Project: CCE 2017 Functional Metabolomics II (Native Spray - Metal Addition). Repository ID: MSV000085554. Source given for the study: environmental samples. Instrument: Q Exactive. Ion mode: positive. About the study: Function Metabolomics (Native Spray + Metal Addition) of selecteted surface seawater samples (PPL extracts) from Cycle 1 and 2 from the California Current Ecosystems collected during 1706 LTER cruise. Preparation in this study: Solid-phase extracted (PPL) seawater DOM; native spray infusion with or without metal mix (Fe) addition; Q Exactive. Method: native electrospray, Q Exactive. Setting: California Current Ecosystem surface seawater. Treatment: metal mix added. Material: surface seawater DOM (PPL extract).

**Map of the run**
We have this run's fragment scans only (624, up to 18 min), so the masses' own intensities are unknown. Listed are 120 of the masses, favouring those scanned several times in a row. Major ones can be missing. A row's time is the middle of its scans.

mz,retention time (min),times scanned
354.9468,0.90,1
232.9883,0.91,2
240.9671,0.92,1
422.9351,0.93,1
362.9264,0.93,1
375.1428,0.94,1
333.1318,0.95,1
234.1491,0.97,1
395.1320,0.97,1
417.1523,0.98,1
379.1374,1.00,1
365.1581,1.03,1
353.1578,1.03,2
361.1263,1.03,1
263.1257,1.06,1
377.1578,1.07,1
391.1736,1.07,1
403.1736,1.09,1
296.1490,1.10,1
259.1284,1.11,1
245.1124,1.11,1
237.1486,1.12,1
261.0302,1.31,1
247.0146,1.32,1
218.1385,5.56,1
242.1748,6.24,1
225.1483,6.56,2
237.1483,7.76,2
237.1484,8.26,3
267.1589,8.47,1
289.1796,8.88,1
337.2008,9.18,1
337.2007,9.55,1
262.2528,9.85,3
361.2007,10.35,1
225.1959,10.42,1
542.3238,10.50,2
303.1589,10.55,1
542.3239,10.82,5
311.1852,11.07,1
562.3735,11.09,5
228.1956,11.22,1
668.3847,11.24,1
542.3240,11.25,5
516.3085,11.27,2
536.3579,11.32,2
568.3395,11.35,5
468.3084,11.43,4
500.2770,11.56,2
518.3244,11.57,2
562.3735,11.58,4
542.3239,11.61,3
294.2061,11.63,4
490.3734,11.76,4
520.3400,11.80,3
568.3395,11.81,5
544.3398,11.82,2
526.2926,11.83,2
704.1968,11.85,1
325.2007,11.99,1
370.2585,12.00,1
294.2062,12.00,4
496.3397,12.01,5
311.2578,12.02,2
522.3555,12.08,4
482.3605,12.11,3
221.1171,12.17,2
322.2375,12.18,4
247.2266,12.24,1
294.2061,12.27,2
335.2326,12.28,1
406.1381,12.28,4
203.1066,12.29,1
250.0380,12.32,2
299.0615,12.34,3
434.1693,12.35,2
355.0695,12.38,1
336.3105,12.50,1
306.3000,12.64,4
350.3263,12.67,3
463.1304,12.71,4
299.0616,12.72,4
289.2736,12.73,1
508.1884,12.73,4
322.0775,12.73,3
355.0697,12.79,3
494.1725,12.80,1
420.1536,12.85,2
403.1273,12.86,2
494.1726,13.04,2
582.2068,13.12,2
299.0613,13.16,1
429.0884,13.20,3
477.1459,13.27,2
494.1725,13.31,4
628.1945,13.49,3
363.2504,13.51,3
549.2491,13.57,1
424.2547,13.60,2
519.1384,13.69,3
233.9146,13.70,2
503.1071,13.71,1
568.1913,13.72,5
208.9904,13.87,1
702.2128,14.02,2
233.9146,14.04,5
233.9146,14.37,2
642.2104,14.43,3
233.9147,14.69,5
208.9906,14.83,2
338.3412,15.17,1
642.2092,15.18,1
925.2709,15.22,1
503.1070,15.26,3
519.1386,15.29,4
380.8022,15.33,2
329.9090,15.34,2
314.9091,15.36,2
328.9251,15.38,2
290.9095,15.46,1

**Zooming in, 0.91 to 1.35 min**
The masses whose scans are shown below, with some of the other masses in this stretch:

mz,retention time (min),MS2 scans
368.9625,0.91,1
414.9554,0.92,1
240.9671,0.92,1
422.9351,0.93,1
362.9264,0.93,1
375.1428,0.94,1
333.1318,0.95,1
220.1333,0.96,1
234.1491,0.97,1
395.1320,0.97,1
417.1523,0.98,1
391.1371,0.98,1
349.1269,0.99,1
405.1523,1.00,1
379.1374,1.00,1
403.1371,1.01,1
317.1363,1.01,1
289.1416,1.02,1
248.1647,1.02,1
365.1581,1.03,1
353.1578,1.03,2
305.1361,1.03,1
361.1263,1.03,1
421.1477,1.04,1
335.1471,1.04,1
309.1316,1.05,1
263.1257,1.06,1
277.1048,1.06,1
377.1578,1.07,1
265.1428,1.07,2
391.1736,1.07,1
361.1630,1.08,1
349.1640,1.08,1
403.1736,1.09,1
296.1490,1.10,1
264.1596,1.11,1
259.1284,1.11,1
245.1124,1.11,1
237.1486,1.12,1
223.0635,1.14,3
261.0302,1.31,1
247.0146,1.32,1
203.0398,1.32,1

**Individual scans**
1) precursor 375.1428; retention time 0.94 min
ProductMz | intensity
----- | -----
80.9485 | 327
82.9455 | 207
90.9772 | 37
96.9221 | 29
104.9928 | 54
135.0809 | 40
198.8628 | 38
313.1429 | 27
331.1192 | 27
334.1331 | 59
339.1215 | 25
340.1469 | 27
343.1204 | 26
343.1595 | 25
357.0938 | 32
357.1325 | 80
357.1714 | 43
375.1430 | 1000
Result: Losses from the precursor: H2O to 357.1325. Fragments with one fitting formula: 135.0809 C9H11O+. No formula scored well. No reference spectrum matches.

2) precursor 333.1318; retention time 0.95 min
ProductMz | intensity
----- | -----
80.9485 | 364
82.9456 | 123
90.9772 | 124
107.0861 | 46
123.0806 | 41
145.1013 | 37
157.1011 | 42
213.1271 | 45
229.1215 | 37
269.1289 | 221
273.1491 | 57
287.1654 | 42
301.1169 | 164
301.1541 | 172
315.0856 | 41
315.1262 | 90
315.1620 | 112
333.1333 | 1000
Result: Losses from the precursor: C6H8O6 to 157.1011. Fragments with one fitting formula: 145.1013 C11H13+, 123.0806 C8H11O+, 107.0861 C8H11+. No formula scored well. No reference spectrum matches.

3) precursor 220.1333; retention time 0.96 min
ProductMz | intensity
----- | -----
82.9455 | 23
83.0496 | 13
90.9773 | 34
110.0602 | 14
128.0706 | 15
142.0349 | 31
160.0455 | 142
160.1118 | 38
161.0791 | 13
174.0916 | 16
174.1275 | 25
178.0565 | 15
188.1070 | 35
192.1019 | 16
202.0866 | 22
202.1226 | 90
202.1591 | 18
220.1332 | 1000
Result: The ion is C13H18NO2+.

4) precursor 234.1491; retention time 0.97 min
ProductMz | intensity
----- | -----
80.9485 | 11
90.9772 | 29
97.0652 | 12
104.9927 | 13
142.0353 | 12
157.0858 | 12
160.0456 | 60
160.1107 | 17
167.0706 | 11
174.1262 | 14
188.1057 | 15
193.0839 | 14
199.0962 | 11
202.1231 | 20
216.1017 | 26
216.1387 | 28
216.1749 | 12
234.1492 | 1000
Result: Best ion formula, uncertain: C14H20NO2+.

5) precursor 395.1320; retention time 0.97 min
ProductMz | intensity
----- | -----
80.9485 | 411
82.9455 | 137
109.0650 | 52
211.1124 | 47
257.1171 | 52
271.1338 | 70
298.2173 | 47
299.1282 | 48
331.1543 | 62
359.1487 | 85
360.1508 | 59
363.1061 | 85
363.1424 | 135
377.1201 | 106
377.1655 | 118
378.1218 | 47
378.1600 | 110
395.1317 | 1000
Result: Losses from the precursor: CH4O to 363.1061. Fragments with one fitting formula: 109.0650 C7H9O+. No formula scored well. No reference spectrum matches.

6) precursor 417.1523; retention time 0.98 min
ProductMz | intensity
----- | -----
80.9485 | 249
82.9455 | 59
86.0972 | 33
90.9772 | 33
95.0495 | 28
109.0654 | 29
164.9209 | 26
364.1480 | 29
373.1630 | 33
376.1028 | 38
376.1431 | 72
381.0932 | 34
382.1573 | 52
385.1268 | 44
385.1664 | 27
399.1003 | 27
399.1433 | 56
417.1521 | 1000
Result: Losses from the precursor: H2O to 399.1433, CH4O to 385.1268, CO2 to 373.1630. Fragments with one fitting formula: 109.0654 C7H9O+, 95.0495 C6H7O+, 86.0972 C5H12N+. No formula scored well. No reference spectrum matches.

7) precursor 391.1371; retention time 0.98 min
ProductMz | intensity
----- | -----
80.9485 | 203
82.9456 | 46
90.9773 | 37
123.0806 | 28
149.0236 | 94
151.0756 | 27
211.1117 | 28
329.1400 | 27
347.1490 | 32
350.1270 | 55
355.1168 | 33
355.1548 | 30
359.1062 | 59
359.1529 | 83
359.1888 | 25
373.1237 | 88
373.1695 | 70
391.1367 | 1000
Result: Losses from the precursor: 2 H2O to 355.1168, CO2 to 347.1490. Fragments with one fitting formula: 123.0806 C8H11O+. No formula scored well. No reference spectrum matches.

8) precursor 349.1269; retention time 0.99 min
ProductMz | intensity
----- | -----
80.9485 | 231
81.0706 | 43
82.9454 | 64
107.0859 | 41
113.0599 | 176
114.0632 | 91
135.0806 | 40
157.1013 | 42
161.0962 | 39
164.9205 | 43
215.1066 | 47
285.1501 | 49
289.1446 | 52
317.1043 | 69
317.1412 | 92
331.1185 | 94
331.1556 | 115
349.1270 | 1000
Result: Losses from the precursor: H2O to 331.1185. Fragments with one fitting formula: 161.0962 C11H13O+, 157.1013 C12H13+, 135.0806 C9H11O+, 113.0599 C6H9O2+, 107.0859 C8H11+, 81.0706 C6H9+. No formula scored well. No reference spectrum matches.

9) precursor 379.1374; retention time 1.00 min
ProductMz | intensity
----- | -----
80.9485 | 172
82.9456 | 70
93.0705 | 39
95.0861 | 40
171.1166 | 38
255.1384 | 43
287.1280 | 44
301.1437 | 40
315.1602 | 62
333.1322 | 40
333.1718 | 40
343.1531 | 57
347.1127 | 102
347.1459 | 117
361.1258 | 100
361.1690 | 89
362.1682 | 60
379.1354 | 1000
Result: Best ion formula, uncertain: C17H24NaO8+. This scan alone may not settle the call.

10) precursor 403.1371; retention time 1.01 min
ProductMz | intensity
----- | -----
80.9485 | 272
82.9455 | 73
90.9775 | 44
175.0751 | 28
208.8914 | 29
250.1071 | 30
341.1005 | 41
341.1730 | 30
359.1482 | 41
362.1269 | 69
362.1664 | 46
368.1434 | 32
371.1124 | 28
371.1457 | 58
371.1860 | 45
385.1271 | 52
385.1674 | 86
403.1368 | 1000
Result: Losses from the precursor: H2O to 385.1271, CH4O to 371.1124, CO2 to 359.1482. No formula scored well. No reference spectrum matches.

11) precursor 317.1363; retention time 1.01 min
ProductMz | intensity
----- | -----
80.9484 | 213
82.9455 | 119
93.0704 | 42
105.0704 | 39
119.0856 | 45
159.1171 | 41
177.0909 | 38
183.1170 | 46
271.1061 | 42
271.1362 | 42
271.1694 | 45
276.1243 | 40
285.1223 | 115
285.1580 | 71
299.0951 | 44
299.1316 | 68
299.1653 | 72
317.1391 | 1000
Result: Fragments with one fitting formula: 159.1171 C12H15+, 119.0856 C9H11+, 105.0704 C8H9+, 93.0704 C7H9+. No formula scored well. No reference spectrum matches.

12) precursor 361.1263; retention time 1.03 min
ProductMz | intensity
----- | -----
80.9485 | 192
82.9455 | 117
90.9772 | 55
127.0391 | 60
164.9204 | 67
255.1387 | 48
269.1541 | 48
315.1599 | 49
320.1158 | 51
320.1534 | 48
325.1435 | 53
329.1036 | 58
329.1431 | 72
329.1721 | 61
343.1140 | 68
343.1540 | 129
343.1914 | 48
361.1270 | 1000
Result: Fragments with one fitting formula: 127.0391 C6H7O3+. No formula scored well. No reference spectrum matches.

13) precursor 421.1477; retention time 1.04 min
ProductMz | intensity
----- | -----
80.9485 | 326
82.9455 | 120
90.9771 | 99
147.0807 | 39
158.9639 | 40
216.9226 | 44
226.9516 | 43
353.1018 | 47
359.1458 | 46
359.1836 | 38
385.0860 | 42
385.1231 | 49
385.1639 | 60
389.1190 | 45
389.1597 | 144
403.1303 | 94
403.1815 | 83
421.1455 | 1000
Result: No formula scored well. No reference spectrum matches.

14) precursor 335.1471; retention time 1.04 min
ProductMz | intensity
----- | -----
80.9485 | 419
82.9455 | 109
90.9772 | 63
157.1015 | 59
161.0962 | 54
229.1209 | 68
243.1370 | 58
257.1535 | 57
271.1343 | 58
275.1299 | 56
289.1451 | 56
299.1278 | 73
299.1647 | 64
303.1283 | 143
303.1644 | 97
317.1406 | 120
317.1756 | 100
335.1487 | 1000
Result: Best ion formula, uncertain: C18H23O6+.

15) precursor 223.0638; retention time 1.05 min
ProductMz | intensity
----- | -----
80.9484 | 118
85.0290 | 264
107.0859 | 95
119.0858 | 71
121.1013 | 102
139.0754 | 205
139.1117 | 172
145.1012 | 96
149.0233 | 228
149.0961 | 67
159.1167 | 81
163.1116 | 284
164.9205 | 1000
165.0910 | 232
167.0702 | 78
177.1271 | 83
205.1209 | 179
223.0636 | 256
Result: Fragments with one fitting formula: 119.0858 C9H11+, 107.0859 C8H11+, 85.0290 C4H5O2+. No formula scored well. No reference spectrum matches.

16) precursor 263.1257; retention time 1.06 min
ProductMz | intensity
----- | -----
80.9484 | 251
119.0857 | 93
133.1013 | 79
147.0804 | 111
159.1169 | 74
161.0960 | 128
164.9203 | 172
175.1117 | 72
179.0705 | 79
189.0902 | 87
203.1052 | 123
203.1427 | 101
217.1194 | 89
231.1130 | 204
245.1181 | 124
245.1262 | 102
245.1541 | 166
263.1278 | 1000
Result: Likely formula C13H20O4 ([M+Na]+, ion C13H20NaO4+). Another ion of the same compound would help confirm this.
Annotated peaks: 119.0857: C9H11+; 133.1013: C10H13+; 147.0804: C10H11O+; 159.1169: C12H15+; 161.0960: C11H13O+; 175.1117: C12H15O+; 179.0705: C10H11O3+; 189.0902: C10H14NaO2+ loss of C3H6O2; 203.1052: C11H16NaO2+ loss of C2H4O2; 263.1278: precursor

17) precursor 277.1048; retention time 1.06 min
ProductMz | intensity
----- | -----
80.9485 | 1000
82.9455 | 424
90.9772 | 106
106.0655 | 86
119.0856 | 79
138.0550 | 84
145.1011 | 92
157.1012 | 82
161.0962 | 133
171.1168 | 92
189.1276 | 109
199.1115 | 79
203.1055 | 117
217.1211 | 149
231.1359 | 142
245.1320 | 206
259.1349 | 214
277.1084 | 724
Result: Losses from the precursor: C2H2O3 to 203.1055. Fragments with one fitting formula: 161.0962 C11H13O+, 145.1011 C11H13+, 138.0550 C7H8NO2+, 119.0856 C9H11+, 106.0655 C7H8N+. No formula scored well. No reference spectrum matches.

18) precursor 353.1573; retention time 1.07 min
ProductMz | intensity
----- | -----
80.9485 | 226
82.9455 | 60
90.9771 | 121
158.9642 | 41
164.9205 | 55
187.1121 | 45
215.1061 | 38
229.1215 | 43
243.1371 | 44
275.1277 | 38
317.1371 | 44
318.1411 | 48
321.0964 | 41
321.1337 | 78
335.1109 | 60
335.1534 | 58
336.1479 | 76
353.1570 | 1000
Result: Best ion formula, uncertain: C16H26NaO7+.

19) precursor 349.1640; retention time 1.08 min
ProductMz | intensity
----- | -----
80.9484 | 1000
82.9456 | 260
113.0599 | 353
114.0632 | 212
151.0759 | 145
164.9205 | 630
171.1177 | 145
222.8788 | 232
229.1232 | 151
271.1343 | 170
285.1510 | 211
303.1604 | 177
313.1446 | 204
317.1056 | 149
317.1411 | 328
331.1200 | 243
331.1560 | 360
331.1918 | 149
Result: Best ion formula, uncertain: C19H25O6+.

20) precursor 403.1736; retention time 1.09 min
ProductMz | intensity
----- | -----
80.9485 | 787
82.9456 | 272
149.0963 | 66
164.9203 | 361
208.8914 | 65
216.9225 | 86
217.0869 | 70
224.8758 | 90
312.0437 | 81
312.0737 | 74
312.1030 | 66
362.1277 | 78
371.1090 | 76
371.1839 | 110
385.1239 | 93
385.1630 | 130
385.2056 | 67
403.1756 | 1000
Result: Best ion formula, uncertain: C20H28NaO7+. This scan alone may not settle the call.

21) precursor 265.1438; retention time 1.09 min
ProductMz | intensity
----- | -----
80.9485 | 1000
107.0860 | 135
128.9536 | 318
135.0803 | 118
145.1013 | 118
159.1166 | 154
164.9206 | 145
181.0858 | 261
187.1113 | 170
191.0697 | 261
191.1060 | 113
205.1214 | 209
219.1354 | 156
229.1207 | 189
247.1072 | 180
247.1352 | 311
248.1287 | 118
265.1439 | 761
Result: The ion is C15H21O4+.

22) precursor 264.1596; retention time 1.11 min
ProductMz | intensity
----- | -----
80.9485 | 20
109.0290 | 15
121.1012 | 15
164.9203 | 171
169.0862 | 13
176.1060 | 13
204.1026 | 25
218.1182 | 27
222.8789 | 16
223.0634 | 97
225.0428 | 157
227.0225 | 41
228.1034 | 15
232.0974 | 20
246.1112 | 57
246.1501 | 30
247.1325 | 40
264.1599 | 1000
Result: Best ion formula, uncertain: C15H22NO3+. The call may need more than this one scan.

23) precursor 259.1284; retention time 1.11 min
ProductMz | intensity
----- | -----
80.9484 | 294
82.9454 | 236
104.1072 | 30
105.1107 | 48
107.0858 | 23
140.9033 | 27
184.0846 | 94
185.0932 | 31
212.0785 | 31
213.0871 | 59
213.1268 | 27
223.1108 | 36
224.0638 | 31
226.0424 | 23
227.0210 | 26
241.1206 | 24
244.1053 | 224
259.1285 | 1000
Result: Best ion formula, uncertain: C11H19N2O5+. This scan alone may not settle the call.

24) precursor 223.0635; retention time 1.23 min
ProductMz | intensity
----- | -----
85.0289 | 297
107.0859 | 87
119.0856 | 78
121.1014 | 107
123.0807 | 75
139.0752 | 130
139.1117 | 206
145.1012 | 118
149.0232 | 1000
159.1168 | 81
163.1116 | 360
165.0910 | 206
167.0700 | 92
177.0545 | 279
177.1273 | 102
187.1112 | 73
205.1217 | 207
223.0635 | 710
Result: Fragments with one fitting formula: 119.0856 C9H11+, 107.0859 C8H11+, 85.0289 C4H5O2+. No formula scored well. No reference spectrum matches.

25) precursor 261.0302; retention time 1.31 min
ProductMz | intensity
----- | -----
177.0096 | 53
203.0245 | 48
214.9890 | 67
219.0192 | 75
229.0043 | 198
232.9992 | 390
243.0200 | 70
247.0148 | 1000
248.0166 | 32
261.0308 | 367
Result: Losses from the precursor: C2H4 to 232.9992, CH4O to 229.0043. Tentative formulas, best first: C9H11Cl2N4O+, score 0.56; C8H11ClN4O2P+, score 0.17. Top candidate: [M+H]+ of C9H10Cl2N4O. Assuming C9H11Cl2N4O+: fragments: 247.0148 C8H9Cl2N4O+, 243.0200 C9H9Cl2N4+, 232.9992 C7H7Cl2N4O+, 229.0043 C8H7Cl2N4+, 214.9890 C7H5Cl2N4+. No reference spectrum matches.

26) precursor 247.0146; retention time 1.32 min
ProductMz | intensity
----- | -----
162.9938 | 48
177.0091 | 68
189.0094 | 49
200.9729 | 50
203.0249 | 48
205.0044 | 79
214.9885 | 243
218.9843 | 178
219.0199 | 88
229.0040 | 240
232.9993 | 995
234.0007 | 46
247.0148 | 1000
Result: Losses from the precursor: H2O to 229.0040, C2H4 to 218.9843, CH4O to 214.9885. Tentative formulas, best first: C8H9Cl2N4O+, score 0.48; C7H9ClN4O2P+, score 0.12. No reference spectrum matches.

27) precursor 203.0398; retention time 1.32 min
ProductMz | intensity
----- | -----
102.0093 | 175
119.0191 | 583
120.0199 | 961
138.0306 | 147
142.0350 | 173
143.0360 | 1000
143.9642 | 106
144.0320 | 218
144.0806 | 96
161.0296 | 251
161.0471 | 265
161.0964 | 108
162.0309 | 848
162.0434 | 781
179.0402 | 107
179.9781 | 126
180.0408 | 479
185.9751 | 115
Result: Losses from the precursor: C2H2O to 161.0296. No formula scored well. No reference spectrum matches.

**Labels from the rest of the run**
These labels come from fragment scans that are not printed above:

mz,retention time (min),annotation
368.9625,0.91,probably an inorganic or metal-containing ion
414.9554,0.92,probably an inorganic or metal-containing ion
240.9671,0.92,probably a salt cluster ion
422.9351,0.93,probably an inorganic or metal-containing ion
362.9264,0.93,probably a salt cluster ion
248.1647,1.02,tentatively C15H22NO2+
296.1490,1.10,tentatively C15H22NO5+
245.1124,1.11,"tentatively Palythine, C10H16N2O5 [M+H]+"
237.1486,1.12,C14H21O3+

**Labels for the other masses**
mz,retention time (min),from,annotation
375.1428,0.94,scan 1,unknown
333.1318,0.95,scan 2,unknown
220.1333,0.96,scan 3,probably C13H18NO2+
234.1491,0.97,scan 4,tentatively C14H20NO2+
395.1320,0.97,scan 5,unknown
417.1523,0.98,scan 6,unknown
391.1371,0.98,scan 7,unknown
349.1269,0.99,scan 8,unknown
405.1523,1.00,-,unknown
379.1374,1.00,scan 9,tentatively C17H24NaO8+
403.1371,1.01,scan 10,unknown
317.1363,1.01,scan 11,unknown
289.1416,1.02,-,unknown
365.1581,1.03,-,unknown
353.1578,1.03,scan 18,tentatively C16H26NaO7+
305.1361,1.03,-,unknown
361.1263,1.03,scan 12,unknown
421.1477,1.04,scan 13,unknown
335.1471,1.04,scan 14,tentatively C18H23O6+
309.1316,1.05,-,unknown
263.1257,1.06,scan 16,probably C13H20O4 [M+Na]+
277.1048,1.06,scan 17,unknown
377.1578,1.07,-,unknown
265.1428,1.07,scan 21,probably C15H21O4+
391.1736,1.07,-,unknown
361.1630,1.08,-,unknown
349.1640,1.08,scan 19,tentatively C19H25O6+
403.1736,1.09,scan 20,tentatively C20H28NaO7+
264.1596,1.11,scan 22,tentatively C15H22NO3+
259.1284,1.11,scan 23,tentatively C11H19N2O5+
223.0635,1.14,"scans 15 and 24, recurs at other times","unknown (perhaps background, or a peak's tail)"
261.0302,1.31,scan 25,unknown
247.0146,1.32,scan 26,unknown
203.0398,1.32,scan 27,unknown